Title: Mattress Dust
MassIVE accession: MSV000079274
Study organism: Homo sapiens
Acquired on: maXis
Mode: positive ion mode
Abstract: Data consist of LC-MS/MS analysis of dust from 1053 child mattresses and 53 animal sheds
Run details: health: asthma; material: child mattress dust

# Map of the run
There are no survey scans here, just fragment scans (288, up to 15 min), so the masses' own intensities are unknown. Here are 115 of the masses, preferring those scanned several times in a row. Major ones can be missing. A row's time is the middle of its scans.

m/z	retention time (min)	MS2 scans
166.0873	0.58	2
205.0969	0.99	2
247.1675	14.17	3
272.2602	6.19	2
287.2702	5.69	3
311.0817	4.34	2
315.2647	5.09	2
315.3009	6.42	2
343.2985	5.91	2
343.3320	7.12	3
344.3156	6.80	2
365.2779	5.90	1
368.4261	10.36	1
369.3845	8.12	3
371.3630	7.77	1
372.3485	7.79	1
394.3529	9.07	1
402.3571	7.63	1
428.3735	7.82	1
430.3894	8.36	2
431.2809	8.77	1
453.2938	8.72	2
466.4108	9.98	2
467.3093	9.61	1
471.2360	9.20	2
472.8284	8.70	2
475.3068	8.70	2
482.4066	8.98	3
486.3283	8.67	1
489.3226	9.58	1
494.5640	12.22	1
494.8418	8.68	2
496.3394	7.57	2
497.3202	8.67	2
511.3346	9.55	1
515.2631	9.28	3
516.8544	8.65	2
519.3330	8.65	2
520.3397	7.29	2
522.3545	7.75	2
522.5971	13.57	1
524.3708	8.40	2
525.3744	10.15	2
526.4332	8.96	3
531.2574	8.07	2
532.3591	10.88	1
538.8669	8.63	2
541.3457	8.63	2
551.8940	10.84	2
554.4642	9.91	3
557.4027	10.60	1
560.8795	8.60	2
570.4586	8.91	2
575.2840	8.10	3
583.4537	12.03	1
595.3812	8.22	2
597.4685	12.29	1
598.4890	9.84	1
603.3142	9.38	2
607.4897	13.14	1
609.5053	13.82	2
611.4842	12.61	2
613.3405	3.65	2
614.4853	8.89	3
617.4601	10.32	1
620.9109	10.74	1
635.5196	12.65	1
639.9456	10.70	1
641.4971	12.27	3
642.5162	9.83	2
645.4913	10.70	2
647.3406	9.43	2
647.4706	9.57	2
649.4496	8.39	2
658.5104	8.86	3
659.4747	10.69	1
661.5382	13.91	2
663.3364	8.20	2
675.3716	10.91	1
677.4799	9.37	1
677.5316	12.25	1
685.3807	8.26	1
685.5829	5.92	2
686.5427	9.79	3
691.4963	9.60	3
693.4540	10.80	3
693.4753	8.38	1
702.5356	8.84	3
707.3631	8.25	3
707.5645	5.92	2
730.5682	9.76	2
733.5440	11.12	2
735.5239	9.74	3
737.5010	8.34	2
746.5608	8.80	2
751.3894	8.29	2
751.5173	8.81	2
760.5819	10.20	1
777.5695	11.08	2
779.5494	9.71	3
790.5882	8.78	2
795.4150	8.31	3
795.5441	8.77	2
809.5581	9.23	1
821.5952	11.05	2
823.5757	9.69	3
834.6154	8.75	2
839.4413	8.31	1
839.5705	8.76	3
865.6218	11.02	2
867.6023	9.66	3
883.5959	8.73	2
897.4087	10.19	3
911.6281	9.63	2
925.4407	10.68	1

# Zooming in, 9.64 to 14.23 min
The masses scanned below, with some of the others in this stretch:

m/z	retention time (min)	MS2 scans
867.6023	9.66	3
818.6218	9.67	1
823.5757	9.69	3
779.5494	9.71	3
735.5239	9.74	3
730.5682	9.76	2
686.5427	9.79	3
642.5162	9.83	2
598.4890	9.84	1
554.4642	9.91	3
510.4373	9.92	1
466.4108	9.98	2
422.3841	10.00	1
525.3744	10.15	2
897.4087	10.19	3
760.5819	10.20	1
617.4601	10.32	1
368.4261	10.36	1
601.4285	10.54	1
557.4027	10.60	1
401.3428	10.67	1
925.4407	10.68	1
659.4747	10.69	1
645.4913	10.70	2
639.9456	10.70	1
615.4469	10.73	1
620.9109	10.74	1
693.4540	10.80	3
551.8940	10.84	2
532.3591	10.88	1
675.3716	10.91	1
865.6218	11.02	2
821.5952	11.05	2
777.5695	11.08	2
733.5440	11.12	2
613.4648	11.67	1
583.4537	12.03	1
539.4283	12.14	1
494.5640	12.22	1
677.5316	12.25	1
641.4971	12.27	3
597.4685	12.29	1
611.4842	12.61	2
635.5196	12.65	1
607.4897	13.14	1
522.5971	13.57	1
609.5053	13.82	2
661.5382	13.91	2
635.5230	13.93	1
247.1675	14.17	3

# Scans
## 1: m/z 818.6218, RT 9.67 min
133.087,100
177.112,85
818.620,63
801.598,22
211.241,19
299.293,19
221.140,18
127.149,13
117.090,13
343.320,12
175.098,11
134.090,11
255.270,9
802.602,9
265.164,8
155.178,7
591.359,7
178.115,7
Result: [M+NH4]+ of C41H84O14; a weak lead is CCCCCCCCCCCCCCCOCCOCCOCCOCCOCCOCCOCCOCCOCCOCCOCCOCCOCCO or something close to it.
Peak formulas, by exact mass: 818.620 C41H88NO14+ (precursor); 801.598 C41H85O14+ (NH3 lost); 591.359 C26H55O14+; 343.320 C21H43O3+; 299.293 C19H39O2+; 265.164 C12H25O6+; 255.270 C17H35O+; 221.140 C10H21O5+; 211.241 C15H31+; 177.112 C8H17O4+; 175.098 C8H15O4+; 155.178 C11H23+; 133.087 C6H13O3+; 127.149 C9H19+; 117.090 C6H13O2+
Possible structures for C41H84O14 [M+NH4]+ (probability): CCCCCCCCCCCCCCCOCCOCCOCCOCCOCCOCCOCCOCCOCCOCCOCCOCCOCCO, p=0.38; something else, p=0.62

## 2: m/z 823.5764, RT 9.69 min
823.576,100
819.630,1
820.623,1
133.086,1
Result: Elutes with scan 1, and the two masses fit one molecule, C41H84O14, as [M+NH4]+ there and [M+Na]+ here. The ion is then C41H84NaO14+.

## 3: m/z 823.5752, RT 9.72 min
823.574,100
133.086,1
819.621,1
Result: Comes out with scan 1, and the two masses fit one molecule, C41H84O14, as [M+NH4]+ there and [M+Na]+ here. The ion is then C41H84NaO14+.
Peak formulas, by exact mass: 823.574 C41H84NaO14+ (precursor); 133.086 C6H13O3+

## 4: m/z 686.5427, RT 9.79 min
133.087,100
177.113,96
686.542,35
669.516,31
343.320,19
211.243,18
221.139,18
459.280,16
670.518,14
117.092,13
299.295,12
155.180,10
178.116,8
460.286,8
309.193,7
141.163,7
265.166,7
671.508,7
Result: Likely formula C35H72O11 ([M+NH4]+, ion C35H76NO11+). A better scan would help confirm this.
Peak formulas, by exact mass: 686.542 C35H76NO11+ (precursor); 669.516 C35H73O11+ (NH3 lost); 459.280 C20H43O11+; 343.320 C21H43O3+; 299.295 C19H39O2+; 265.166 C12H25O6+; 221.139 C10H21O5+; 211.243 C15H31+; 177.113 C8H17O4+; 155.180 C11H23+; 141.163 C10H21+; 133.087 C6H13O3+; 117.092 C6H13O2+
Possible structures for C35H72O11 [M+NH4]+ (probability): CCCCCCCCCCCCCCCOCCOCCOCCOCCOCCOCCOCCOCCOCCOCCO, p=0.33; something else, p=0.67

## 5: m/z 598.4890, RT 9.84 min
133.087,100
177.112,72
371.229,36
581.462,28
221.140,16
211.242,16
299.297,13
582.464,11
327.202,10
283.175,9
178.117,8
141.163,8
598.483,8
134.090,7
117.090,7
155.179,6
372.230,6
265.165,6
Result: [M+NH4]+ of C31H64O9; a weak lead is CCCCCCCCCCCCCCCOCCOCCOCCOCCOCCOCCOCCOCCO or something close to it. Likely class: Organooxygen compounds.
Peak formulas, by exact mass: 598.483 C31H68NO9+ (precursor); 581.462 C31H65O9+ (NH3 lost); 371.229 C16H35O9+; 327.202 C14H31O8+; 299.297 C19H39O2+; 283.175 C12H27O7+; 265.165 C12H25O6+; 211.242 C15H31+; 155.179 C11H23+; 141.163 C10H21+; 117.090 C6H13O2+
Possible structures for C31H64O9 [M+NH4]+ (probability): CCCCCCCCCCCCCCCOCCOCCOCCOCCOCCOCCOCCOCCO, p=0.41; something else, p=0.59

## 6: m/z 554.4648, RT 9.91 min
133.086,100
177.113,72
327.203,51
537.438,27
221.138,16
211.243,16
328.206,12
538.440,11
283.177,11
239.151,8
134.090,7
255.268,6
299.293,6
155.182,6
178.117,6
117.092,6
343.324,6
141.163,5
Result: [M+NH4]+ of C29H60O8; a weak lead is CCCCCCCCCCCCCCCOCCOCCOCCOCCOCCOCCOCCO or something close to it.
Peak formulas, by exact mass: 537.438 C29H61O8+ (NH3 lost); 327.203 C14H31O8+; 299.293 C19H39O2+; 283.177 C12H27O7+; 255.268 C17H35O+; 211.243 C15H31+; 141.163 C10H21+; 117.092 C6H13O2+

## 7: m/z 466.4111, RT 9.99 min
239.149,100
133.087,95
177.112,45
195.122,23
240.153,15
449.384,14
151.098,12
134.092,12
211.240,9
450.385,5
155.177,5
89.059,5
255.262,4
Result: [M+NH4]+ of C25H52O6; a weak lead is CCCCCCCCCCCCCCCOCCOCCOCCOCCOCCO or something close to it.
Peak formulas, by exact mass: 449.384 C25H53O6+ (NH3 lost); 239.149 C10H23O6+; 211.240 C15H31+; 195.122 C8H19O5+; 151.098 C6H15O4+

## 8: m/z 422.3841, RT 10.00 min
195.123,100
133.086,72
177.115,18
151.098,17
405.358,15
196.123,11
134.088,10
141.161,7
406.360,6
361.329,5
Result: [M+NH4]+ of C23H48O5; a weak lead is 2-[2-[2-(2-pentadecoxyethoxy)ethoxy]ethoxy]ethanol, CCCCCCCCCCCCCCCOCCOCCOCCOCCO or something close to it. Likely class: Organooxygen compounds.
Peak formulas, by exact mass: 405.358 C23H49O5+ (NH3 lost); 361.329 C21H45O4+ (C2H7NO lost); 195.123 C8H19O5+; 151.098 C6H15O4+

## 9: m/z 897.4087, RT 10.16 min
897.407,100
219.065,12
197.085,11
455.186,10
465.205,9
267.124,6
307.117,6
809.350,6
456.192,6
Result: Likely formula C42H66O19 ([M+Na]+, ion C42H66NaO19+).
Peak formulas, by exact mass: 897.407 C42H66NaO19+ (precursor); 267.124 C14H19O5+
Possible structures for C42H66O19 [M+Na]+ (probability): CC(=O)OC1C(OC(=O)C(C)C)C(COC(=O)C(C)C)OC1(COC(=O)C(C)C)OC1OC(COC(=O)C(C)C)C(OC(=O)C(C)C)C(OC(=O)C(C)C)C1OC(=O)C(C)C, p=0.13; CC(=O)OCC1OC(OC2OC(COC(=O)C(C)C)C(OC(=O)C(C)C)C(OC(=O)C(C)C)C2OC(=O)C(C)C)C(OC(=O)C(C)C)C(OC(=O)C(C)C)C1OC(=O)C(C)C, p=0.05; CC(=O)OC1C(COC(=O)C(C)C)OC(OC2OC(COC(=O)C(C)C)C(OC(=O)C(C)C)C(OC(=O)C(C)C)C2OC(=O)C(C)C)C(OC(=O)C(C)C)C1OC(=O)C(C)C, p=0.05; CC(=O)OCC1OC(OC2(COC(=O)C(C)C)OC(COC(=O)C(C)C)C(OC(=O)C(C)C)C2OC(=O)C(C)C)C(OC(=O)C(C)C)C(OC(=O)C(C)C)C1OC(=O)C(C)C (in silico), p=0.03; something else, p=0.74

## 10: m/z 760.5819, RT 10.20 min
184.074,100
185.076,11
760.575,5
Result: Likely the lipid PC 34:1 (C42H82NO8P, [M+H]+).

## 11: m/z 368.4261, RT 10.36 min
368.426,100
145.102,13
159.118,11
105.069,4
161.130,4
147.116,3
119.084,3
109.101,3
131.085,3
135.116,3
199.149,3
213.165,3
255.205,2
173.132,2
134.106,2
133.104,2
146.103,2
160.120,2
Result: Candidate ion formulas, none certain: C25H54N+, score 0.40. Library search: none.

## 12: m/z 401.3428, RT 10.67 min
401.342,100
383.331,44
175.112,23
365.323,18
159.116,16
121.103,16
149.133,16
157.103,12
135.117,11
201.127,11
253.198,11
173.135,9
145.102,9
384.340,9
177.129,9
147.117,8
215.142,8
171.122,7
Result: Tentatively 7-Oxocholesterol, CC(C)CCCC(C)C1CCC2C3C(=O)C=C4CC(O)CCC4(C)C3CCC12C (C27H44O2, [M+H]+).
Peak formulas, by exact mass: 401.342 C27H45O2+ (precursor); 383.331 C27H43O+ (H2O lost); 365.323 C27H41+ (2 H2O lost); 215.142 C15H19O+; 201.127 C14H17O+; 177.129 C12H17O+; 175.112 C12H15O+; 159.116 C12H15+; 149.133 C11H17+; 147.117 C11H15+; 145.102 C11H13+; 135.117 C10H15+; 121.103 C9H13+
Possible structures for C27H44O2 [M+H]+ (probability): 7-Oxocholesterol, CC(C)CCCC(C)C1CCC2C3C(=O)C=C4CC(O)CCC4(C)C3CCC12C, p=0.59; alfacalcidol, C=C1C(=CC=C2CCCC3(C)C2CCC3C(C)CCCC(C)C)CC(O)CC1O, p=0.06; Colestolone, CC(C)CCCC(C)C1CC(=O)C2=C3CCC4CC(O)CCC4(C)C3CCC21C, p=0.05; CCCCCCCCC1CCC2C3C(=O)C=C4CC(O)CCC4(C)C3CCC12C, p=0.04; something else, p=0.26

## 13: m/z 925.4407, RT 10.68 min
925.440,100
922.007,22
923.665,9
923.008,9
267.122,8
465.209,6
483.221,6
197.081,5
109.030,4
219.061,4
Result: Tentative composition C44H70NaO19+. A better scan would help confirm this.

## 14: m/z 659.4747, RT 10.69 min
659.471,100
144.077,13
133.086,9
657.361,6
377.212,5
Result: [M+Na]+ of C34H68O10; a weak lead is CCCCCCCCCCCCCCCCCC(=O)OCCOCCOCCOCCOCCOCCOCCOCCO or something close to it. A better scan would help confirm this.
Peak formulas, by exact mass: 659.471 C34H68NaO10+ (precursor); 377.212 C16H34NaO8+

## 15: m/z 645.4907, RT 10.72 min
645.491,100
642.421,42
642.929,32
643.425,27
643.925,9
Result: Tentative composition C34H70NaO9+. Another ion of the same compound would help confirm this. Much of the strong signal is not assigned to this ion.

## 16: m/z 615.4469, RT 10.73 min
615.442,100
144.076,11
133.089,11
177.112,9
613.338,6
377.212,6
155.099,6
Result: Ion formula C32H64NaO9+; adduct and structure open. Another ion of the same compound would help confirm this.

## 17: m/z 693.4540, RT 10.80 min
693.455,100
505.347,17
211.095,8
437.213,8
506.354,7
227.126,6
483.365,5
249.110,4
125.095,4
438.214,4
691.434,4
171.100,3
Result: Tentative composition C37H66NaO10+.
Peak formulas, by exact mass: 693.455 C37H66NaO10+ (precursor); 437.213 C21H34NaO8+

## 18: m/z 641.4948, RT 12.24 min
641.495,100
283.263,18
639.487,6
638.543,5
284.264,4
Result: Likely formula C35H70O8 ([M+Na]+, ion C35H70NaO8+). Likely class: Fatty Acyls.
Peak formulas, by exact mass: 641.495 C35H70NaO8+ (precursor); 283.263 C18H35O2+
Possible structures for C35H70O8 [M+Na]+ (probability): CCCCCCCCCCCCCCCC(=O)OCCOCCOCCOCCOCCOCCOCCCCCCC, p=0.46; something else, p=0.54

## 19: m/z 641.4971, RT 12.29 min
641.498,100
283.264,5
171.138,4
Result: Tentative composition C35H70NaO8+. A better scan would help confirm this.
Peak formulas, by exact mass: 641.498 C35H70NaO8+ (precursor); 283.264 C18H35O2+; 171.138 C10H19O2+
Possible structures for C35H70O8 [M+Na]+ (probability): CCCCCCCCCCCCCCCC(=O)OCCOCCOCCOCCOCCOCCOCCCCCCC, p=0.29; something else, p=0.71

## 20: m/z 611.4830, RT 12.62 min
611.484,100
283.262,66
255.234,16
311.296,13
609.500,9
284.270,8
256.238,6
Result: Tentative composition C34H68NaO7+.
Peak formulas, by exact mass: 611.484 C34H68NaO7+ (precursor); 311.296 C20H39O2+; 283.262 C18H35O2+; 255.234 C16H31O2+
Possible structures for C34H68O7 [M+Na]+ (probability): CCCCCCCCCCCCCCCC(=O)OCCOCCOCCOCCOCCOCCCCCCCC, p=0.18; CCCCCCCCCCCCCCCCCC(=O)OCCOCCOCCOCCOCCOCCCCCC, p=0.12; something else, p=0.70

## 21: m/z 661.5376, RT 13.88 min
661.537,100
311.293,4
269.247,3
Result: Tentative composition C41H73O6+. Another ion of the same compound would help confirm this.
Peak formulas, by exact mass: 661.537 C41H73O6+ (precursor); 311.293 C20H39O2+; 269.247 C17H33O2+

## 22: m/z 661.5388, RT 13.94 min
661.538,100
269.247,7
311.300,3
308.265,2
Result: Tentative composition C41H73O6+. Another ion of the same compound would help confirm this.
Peak formulas, by exact mass: 661.538 C41H73O6+ (precursor); 269.247 C17H33O2+

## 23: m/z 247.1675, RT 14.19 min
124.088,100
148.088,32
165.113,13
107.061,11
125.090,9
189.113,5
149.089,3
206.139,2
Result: Tentative composition C12H19N6+.
Peak formulas, by exact mass: 189.113 C10H13N4+ (C2H6N2 lost); 165.113 C8H13N4+ (C4H6N2 lost); 148.088 C8H10N3+ (C4H9N3 lost); 124.088 C6H10N3+; 107.061 C6H7N2+

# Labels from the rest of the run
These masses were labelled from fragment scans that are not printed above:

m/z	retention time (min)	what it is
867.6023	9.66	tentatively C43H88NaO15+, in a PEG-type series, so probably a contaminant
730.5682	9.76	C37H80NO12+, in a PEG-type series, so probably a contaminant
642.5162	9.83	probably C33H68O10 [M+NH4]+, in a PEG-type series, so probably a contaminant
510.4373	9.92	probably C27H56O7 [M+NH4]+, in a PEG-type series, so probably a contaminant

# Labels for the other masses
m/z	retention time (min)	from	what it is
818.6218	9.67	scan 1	tentatively CCCCCCCCCCCCCCCOCCOCCOCCOCCOCCOCCOCCOCCOCCOCCOCCOCCOCCO or an isomer, C41H84O14 [M+NH4]+, usually a lab contaminant
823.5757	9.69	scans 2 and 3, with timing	probably [M+Na]+ of the molecule that gives 818.6218 (C41H84O14), usually a lab contaminant
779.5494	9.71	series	probably an ethoxylated polymer, in a series with steps of C2H4O
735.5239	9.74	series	probably an ethoxylated polymer, in a series with steps of C2H4O
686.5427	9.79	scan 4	probably C35H72O11 [M+NH4]+, in a PEG-type series, so probably a contaminant
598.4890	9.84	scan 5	tentatively CCCCCCCCCCCCCCCOCCOCCOCCOCCOCCOCCOCCOCCO or an isomer, C31H64O9 [M+NH4]+, usually a lab contaminant
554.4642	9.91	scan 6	tentatively CCCCCCCCCCCCCCCOCCOCCOCCOCCOCCOCCOCCO or an isomer, C29H60O8 [M+NH4]+, usually a lab contaminant
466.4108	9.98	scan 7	tentatively CCCCCCCCCCCCCCCOCCOCCOCCOCCOCCO or an isomer, C25H52O6 [M+NH4]+, usually a lab contaminant
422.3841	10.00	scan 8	tentatively 2-[2-[2-(2-pentadecoxyethoxy)ethoxy]ethoxy]ethanol or an isomer, C23H48O5 [M+NH4]+, usually a lab contaminant
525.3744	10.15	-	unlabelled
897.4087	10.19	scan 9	probably C42H66O19 [M+Na]+
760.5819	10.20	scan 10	likely PC 34:1, C42H82NO8P [M+H]+
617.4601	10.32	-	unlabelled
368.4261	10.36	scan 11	unlabelled
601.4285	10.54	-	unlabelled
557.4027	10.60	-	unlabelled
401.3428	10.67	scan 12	tentatively 7-Oxocholesterol, C27H44O2 [M+H]+
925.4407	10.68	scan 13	tentatively C44H70NaO19+
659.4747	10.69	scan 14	tentatively CCCCCCCCCCCCCCCCCC(=O)OCCOCCOCCOCCOCCOCCOCCOCCO or an isomer, C34H68O10 [M+Na]+, usually a lab contaminant
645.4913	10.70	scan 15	tentatively C34H70NaO9+ (the spectrum may be mixed)
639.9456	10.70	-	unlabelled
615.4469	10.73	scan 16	probably C32H64NaO9+
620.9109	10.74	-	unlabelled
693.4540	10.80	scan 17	tentatively C37H66NaO10+
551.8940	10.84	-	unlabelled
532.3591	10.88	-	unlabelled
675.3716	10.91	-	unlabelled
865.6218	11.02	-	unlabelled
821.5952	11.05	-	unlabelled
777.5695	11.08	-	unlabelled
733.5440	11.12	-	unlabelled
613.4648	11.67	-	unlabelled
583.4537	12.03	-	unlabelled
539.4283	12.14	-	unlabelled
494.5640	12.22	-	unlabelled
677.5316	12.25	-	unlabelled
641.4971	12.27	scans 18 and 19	probably C35H70O8 [M+Na]+
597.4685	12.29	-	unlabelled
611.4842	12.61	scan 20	tentatively C34H68NaO7+
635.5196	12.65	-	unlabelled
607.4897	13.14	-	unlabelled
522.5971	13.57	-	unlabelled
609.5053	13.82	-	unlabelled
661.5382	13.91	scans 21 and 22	tentatively C41H73O6+
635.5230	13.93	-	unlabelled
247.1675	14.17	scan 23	tentatively C12H19N6+

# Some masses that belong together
- At 9.67 min, 2 masses probably come from one molecule, tentatively CCCCCCCCCCCCCCCOCCOCCOCCOCCOCCOCCOCCOCCOCCOCCOCCOCCOCCO or an isomer (C41H84O14), usually a lab contaminant: 818.6218 [M+NH4]+ and 823.5757 [M+Na]+.